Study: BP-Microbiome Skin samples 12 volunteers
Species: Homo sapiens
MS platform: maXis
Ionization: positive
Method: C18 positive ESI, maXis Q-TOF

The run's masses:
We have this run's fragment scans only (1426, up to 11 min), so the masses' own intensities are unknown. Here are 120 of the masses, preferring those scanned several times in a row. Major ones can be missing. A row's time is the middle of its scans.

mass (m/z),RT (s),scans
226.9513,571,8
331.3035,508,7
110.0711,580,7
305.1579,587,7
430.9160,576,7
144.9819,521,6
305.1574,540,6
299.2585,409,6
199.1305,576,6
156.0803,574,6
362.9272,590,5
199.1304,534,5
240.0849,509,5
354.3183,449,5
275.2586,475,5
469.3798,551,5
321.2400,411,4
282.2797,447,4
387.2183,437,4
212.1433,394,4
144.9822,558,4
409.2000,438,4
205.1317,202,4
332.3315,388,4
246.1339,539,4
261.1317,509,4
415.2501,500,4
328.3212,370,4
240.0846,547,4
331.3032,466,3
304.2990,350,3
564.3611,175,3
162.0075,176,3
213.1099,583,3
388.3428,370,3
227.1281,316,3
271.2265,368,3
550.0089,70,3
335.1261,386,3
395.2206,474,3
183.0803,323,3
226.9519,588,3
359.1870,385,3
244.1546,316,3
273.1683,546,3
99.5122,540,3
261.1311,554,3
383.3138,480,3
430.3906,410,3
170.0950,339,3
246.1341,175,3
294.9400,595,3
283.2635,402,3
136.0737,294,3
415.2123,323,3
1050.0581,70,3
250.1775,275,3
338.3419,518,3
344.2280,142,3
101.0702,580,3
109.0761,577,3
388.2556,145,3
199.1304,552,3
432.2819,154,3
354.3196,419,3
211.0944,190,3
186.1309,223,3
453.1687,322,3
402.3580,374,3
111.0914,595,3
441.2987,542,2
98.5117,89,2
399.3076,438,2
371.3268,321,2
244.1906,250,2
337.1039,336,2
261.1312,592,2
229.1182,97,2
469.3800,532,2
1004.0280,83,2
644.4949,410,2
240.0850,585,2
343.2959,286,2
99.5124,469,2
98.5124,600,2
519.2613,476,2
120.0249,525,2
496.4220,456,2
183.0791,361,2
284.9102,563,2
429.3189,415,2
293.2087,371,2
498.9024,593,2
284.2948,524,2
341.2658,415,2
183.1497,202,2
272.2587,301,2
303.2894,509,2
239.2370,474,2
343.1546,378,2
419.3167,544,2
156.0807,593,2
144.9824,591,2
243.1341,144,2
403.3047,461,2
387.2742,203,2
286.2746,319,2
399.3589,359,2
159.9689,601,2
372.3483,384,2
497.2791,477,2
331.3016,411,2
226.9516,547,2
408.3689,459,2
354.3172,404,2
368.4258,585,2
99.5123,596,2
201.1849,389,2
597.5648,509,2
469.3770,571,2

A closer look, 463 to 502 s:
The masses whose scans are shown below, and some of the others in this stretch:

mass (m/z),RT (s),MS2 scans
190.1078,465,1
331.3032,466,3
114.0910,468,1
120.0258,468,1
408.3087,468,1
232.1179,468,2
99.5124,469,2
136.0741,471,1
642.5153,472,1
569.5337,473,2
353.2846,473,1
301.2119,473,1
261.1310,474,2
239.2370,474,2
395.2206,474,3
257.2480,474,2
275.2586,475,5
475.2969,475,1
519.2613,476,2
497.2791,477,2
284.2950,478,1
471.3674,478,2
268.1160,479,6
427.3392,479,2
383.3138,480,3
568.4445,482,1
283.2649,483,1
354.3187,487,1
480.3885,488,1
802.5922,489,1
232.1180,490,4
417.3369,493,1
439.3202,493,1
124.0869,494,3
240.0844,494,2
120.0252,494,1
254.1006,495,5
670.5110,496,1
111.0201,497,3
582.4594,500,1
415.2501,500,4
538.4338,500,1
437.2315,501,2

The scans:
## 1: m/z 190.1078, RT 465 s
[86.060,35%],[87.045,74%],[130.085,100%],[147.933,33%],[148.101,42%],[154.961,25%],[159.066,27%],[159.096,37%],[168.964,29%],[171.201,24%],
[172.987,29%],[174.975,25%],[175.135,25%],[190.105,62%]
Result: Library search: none. No confident formula. Mass differences fit CH5N to 159.066. Fragments with one fitting formula: 87.045 C4H7O2+, 86.060 C4H8NO+.

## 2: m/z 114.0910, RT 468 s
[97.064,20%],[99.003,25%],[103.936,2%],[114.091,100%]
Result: Ion formula C6H12NO+; adduct and structure open.

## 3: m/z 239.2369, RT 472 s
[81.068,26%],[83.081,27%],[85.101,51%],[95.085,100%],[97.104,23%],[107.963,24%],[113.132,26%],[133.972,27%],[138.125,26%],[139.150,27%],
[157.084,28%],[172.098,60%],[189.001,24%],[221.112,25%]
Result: Ion formula probably C16H31O+. Much of the strong signal is not assigned to this ion.

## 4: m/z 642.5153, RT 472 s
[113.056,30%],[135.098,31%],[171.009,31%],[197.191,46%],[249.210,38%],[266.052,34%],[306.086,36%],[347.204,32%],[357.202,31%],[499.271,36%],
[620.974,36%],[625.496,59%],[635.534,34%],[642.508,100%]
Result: Ion formula probably C33H72NO10+. A better scan would help confirm this.

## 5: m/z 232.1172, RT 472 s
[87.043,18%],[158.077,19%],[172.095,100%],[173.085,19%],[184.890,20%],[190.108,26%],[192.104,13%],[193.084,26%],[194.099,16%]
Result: Ion formula probably C10H18NO5+. This spectrum alone may not be enough to confirm it. Much of the strong signal is not assigned to this ion.

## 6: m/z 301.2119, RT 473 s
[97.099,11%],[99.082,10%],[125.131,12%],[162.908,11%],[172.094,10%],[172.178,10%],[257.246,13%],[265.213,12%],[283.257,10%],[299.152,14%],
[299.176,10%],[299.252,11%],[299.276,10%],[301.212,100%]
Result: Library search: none. No confident formula. Fragments with one fitting formula: 125.131 C9H17+, 99.082 C6H11O+.

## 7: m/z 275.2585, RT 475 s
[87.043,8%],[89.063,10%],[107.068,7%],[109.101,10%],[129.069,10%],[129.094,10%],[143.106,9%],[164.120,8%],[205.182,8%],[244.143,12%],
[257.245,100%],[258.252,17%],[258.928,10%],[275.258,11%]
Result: Ion C16H35O3+, likely [M+H]+ of C16H34O3; structure open. A better scan would help confirm this.
Fragment ions:
275.258: precursor
257.245: C16H33O2+
143.106: C8H15O2+
109.101: C8H13+
87.043: C4H7O2+

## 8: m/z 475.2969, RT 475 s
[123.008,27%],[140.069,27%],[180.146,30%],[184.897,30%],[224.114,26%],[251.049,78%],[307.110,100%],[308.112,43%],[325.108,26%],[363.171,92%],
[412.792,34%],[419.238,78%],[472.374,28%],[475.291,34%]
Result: Ion formula probably C28H44O4P+. This spectrum alone may not be enough to confirm it. Much of the strong signal is not assigned to this ion.

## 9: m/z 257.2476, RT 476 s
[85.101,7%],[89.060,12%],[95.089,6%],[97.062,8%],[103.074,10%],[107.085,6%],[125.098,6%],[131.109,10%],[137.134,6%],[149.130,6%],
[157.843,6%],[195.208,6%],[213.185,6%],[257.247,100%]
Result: Ion formula C16H33O2+; adduct and structure open.

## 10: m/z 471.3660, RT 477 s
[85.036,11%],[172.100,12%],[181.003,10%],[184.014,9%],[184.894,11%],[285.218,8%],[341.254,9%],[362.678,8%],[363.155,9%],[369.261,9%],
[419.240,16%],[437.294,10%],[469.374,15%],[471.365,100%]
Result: Ion formula probably C25H52NaO6+. Another ion of the same compound would help confirm this.

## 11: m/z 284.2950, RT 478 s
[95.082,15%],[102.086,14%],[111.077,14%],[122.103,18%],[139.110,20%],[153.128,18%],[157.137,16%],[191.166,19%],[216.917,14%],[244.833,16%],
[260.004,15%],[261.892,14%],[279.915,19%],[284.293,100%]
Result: Ion formula probably C18H38NO+. Much of the strong signal is not assigned to this ion.

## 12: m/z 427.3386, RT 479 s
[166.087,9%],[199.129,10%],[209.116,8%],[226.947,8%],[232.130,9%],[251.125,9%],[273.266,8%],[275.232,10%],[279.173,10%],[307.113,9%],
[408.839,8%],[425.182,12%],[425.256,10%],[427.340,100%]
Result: Ion formula probably C23H48NaO5+. Another ion of the same compound would help confirm this.

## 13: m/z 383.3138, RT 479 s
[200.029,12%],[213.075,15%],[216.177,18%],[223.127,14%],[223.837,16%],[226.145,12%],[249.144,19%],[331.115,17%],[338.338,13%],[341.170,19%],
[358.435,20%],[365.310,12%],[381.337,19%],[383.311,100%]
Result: Ion formula probably C21H44NaO4+. Another ion of the same compound would help confirm this. Much of the strong signal is not assigned to this ion.

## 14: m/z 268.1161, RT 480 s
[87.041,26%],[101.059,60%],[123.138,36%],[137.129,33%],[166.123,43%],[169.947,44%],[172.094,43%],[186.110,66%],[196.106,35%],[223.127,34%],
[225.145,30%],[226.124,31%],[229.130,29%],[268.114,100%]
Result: Ion C11H19NNaO5+, likely [M+Na]+ of C11H19NO5; structure open. A better scan would help confirm this.
Fragment ions:
268.114: precursor
186.110: C7H17NNaO3+
172.094: C6H15NNaO3+
166.123: C10H16NO+
101.059: C5H9O2+
Ranked candidates for C11H19NO5 [M+Na]+:
CCC(=O)OCCN(CCOC(C)=O)C(C)=O (in silico) (0.09)
2-[formyl(2-propanoyloxyethyl)amino]ethyl propanoate, CCC(=O)OCCN(C=O)CCOC(=O)CC (0.08)
not listed (0.83)

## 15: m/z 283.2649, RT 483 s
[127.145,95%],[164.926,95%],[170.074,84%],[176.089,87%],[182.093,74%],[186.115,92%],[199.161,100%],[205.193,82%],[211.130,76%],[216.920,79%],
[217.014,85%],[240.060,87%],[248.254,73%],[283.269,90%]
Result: Ion formula C18H35O2+; adduct and structure open. A better scan would help confirm this. Much of the strong signal is not assigned to this ion.

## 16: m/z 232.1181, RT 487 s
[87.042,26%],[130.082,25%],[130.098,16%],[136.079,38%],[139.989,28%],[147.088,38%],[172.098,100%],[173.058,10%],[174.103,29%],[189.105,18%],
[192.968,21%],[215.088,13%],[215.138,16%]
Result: Ion formula probably C10H18NO5+. Another ion of the same compound would help confirm this.

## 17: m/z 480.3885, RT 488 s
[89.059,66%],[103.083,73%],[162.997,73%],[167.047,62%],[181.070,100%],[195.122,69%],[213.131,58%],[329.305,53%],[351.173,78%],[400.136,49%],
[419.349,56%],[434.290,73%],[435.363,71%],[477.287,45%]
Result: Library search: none. No confident formula. Fragments with one fitting formula: 89.059 C4H9O2+. Commonly read as 89.059 (polyethylene glycol unit), though other structures fit.

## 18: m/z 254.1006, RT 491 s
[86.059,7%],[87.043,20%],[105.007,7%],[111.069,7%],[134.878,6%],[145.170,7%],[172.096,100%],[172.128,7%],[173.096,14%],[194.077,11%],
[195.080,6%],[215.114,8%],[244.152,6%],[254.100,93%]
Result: Ion formula probably C10H17NNaO5+.
Fragment ions:
254.100: precursor
194.077: C8H13NNaO3+
172.096: C8H14NO3+
87.043: C4H7O2+
86.059: C4H8NO+
Ranked candidates for C10H17NO5 [M+Na]+:
2-[acetyl(2-acetyloxyethyl)amino]ethyl acetate, CC(=O)OCCN(CCOC(C)=O)C(C)=O (0.38)
not listed (0.62)

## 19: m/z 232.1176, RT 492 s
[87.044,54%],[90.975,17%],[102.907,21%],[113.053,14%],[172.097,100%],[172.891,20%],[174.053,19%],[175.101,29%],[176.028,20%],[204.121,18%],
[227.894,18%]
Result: Ion formula probably C10H18NO5+.
Fragment ions:
172.097: C8H14NO3+
87.044: C4H7O2+
Ranked candidates for C10H17NO5 [M+H]+:
2-[acetyl(2-acetyloxyethyl)amino]ethyl acetate, CC(=O)OCCN(CCOC(C)=O)C(C)=O (0.39)
not listed (0.61)

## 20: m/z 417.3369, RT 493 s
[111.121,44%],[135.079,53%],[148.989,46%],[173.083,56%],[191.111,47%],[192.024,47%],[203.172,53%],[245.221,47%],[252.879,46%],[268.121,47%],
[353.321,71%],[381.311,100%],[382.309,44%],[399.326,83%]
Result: Ion formula C27H45O3+; adduct and structure open. Much of the strong signal is not assigned to this ion.

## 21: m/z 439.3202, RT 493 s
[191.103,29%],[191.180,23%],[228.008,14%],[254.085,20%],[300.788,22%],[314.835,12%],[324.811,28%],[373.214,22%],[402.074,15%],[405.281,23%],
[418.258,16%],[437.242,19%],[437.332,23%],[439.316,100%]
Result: Ion formula C27H44NaO3+; adduct and structure open. Another ion of the same compound would help confirm this. Much of the strong signal is not assigned to this ion.

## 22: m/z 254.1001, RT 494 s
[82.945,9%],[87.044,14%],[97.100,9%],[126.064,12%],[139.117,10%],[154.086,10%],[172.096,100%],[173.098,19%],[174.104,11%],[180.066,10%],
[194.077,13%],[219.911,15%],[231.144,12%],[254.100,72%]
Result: Tentatively 2-[acetyl(2-acetyloxyethyl)amino]ethyl acetate, CC(=O)OCCN(CCOC(C)=O)C(C)=O (C10H17NO5, [M+Na]+). A better scan would help confirm this.
Fragment ions:
254.100: precursor
194.077: C8H13NNaO3+
180.066: C9H10NO3+
154.086: C8H12NO2+
97.100: C7H13+
87.044: C4H7O2+
Ranked candidates for C10H17NO5 [M+Na]+:
2-[acetyl(2-acetyloxyethyl)amino]ethyl acetate, CC(=O)OCCN(CCOC(C)=O)C(C)=O (0.53)
not listed (0.47)

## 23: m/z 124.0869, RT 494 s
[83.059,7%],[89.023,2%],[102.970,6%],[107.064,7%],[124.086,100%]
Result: Ion formula C6H10N3+; adduct and structure open.

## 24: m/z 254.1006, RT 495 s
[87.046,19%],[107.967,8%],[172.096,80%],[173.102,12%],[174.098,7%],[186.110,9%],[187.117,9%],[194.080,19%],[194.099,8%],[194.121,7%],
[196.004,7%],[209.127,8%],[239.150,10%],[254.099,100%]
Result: Tentatively 2-[acetyl(2-acetyloxyethyl)amino]ethyl acetate, CC(=O)OCCN(CCOC(C)=O)C(C)=O (C10H17NO5, [M+Na]+). A better scan would help confirm this.
Fragment ions:
254.099: precursor
194.080: C8H13NNaO3+
Ranked candidates for C10H17NO5 [M+Na]+:
2-[acetyl(2-acetyloxyethyl)amino]ethyl acetate, CC(=O)OCCN(CCOC(C)=O)C(C)=O (0.54)
not listed (0.46)

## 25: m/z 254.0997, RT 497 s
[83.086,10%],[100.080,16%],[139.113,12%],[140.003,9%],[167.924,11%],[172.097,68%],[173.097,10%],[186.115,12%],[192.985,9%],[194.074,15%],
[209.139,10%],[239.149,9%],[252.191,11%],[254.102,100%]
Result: Ion formula C10H17NNaO5+; adduct and structure open. A better scan would help confirm this.

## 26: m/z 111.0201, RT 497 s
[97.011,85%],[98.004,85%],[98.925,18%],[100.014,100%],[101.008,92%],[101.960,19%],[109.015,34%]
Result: Ion formula probably C2H8O3P+. A better scan would help confirm this. Much of the strong signal is not assigned to this ion.

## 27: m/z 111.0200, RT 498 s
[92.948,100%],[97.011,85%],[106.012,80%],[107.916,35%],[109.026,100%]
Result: Ion formula probably C2H8O3P+. A better scan would help confirm this. Much of the strong signal is not assigned to this ion.

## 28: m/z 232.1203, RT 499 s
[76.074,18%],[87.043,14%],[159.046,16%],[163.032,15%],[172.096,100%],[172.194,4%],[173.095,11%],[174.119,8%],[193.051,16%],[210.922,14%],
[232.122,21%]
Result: Ion formula probably C10H18NO5+. A better scan would help confirm this.
Fragment ions:
172.096: C8H14NO3+
87.043: C4H7O2+
76.074: C3H10NO+
Ranked candidates for C10H17NO5 [M+H]+:
2-[acetyl(2-acetyloxyethyl)amino]ethyl acetate, CC(=O)OCCN(CCOC(C)=O)C(C)=O (0.11)
not listed (0.89)

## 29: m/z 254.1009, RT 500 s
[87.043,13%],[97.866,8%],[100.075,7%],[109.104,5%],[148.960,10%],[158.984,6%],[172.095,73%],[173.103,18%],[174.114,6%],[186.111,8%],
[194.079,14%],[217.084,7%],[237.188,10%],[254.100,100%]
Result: Tentatively 2-[acetyl(2-acetyloxyethyl)amino]ethyl acetate, CC(=O)OCCN(CCOC(C)=O)C(C)=O (C10H17NO5, [M+Na]+). A better scan would help confirm this.
Fragment ions:
254.100: precursor
194.079: C8H13NNaO3+
174.114: C8H16NO3+
100.075: C5H10NO+
87.043: C4H7O2+
Ranked candidates for C10H17NO5 [M+Na]+:
2-[acetyl(2-acetyloxyethyl)amino]ethyl acetate, CC(=O)OCCN(CCOC(C)=O)C(C)=O (0.55)
not listed (0.45)

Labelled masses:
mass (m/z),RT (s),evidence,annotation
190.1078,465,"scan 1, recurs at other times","no label (perhaps background, or a peak's tail)"
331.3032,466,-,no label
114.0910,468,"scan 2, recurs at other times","probably C6H12NO+ (perhaps background, or a peak's tail)"
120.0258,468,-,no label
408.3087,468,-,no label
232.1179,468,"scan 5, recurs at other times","tentatively C10H18NO5+ (the spectrum may be mixed) (perhaps background, or a peak's tail)"
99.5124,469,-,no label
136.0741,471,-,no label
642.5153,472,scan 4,tentatively C33H72NO10+
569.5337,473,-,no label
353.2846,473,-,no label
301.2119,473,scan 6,no label
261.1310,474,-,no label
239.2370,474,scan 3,tentatively C16H31O+ (the spectrum may be mixed)
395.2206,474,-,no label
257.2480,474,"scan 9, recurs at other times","probably C16H33O2+ (perhaps background, or a peak's tail)"
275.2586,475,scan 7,probably C16H34O3 [M+H]+
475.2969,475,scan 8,tentatively C28H44O4P+ (the spectrum may be mixed)
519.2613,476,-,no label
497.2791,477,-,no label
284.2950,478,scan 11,tentatively C18H38NO+ (the spectrum may be mixed)
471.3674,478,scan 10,tentatively C25H52NaO6+
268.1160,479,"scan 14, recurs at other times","probably C11H19NO5 [M+Na]+ (perhaps background, or a peak's tail)"
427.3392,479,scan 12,tentatively C23H48NaO5+
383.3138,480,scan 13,tentatively C21H44NaO4+ (the spectrum may be mixed)
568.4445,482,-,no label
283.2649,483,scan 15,probably C18H35O2+ (the spectrum may be mixed)
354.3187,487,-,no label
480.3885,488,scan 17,no label
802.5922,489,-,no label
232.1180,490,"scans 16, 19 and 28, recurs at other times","tentatively C10H18NO5+ (perhaps background, or a peak's tail)"
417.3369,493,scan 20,probably C27H45O3+ (the spectrum may be mixed)
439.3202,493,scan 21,probably C27H44NaO3+ (the spectrum may be mixed)
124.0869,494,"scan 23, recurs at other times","probably C6H10N3+ (perhaps background, or a peak's tail)"
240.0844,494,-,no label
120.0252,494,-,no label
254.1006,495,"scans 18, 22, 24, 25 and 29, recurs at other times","tentatively 2-[acetyl(2-acetyloxyethyl)amino]ethyl acetate, C10H17NO5 [M+Na]+, usually a lab contaminant (perhaps background, or a peak's tail)"
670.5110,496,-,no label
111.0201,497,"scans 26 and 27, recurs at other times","tentatively C2H8O3P+ (the spectrum may be mixed) (perhaps background, or a peak's tail)"
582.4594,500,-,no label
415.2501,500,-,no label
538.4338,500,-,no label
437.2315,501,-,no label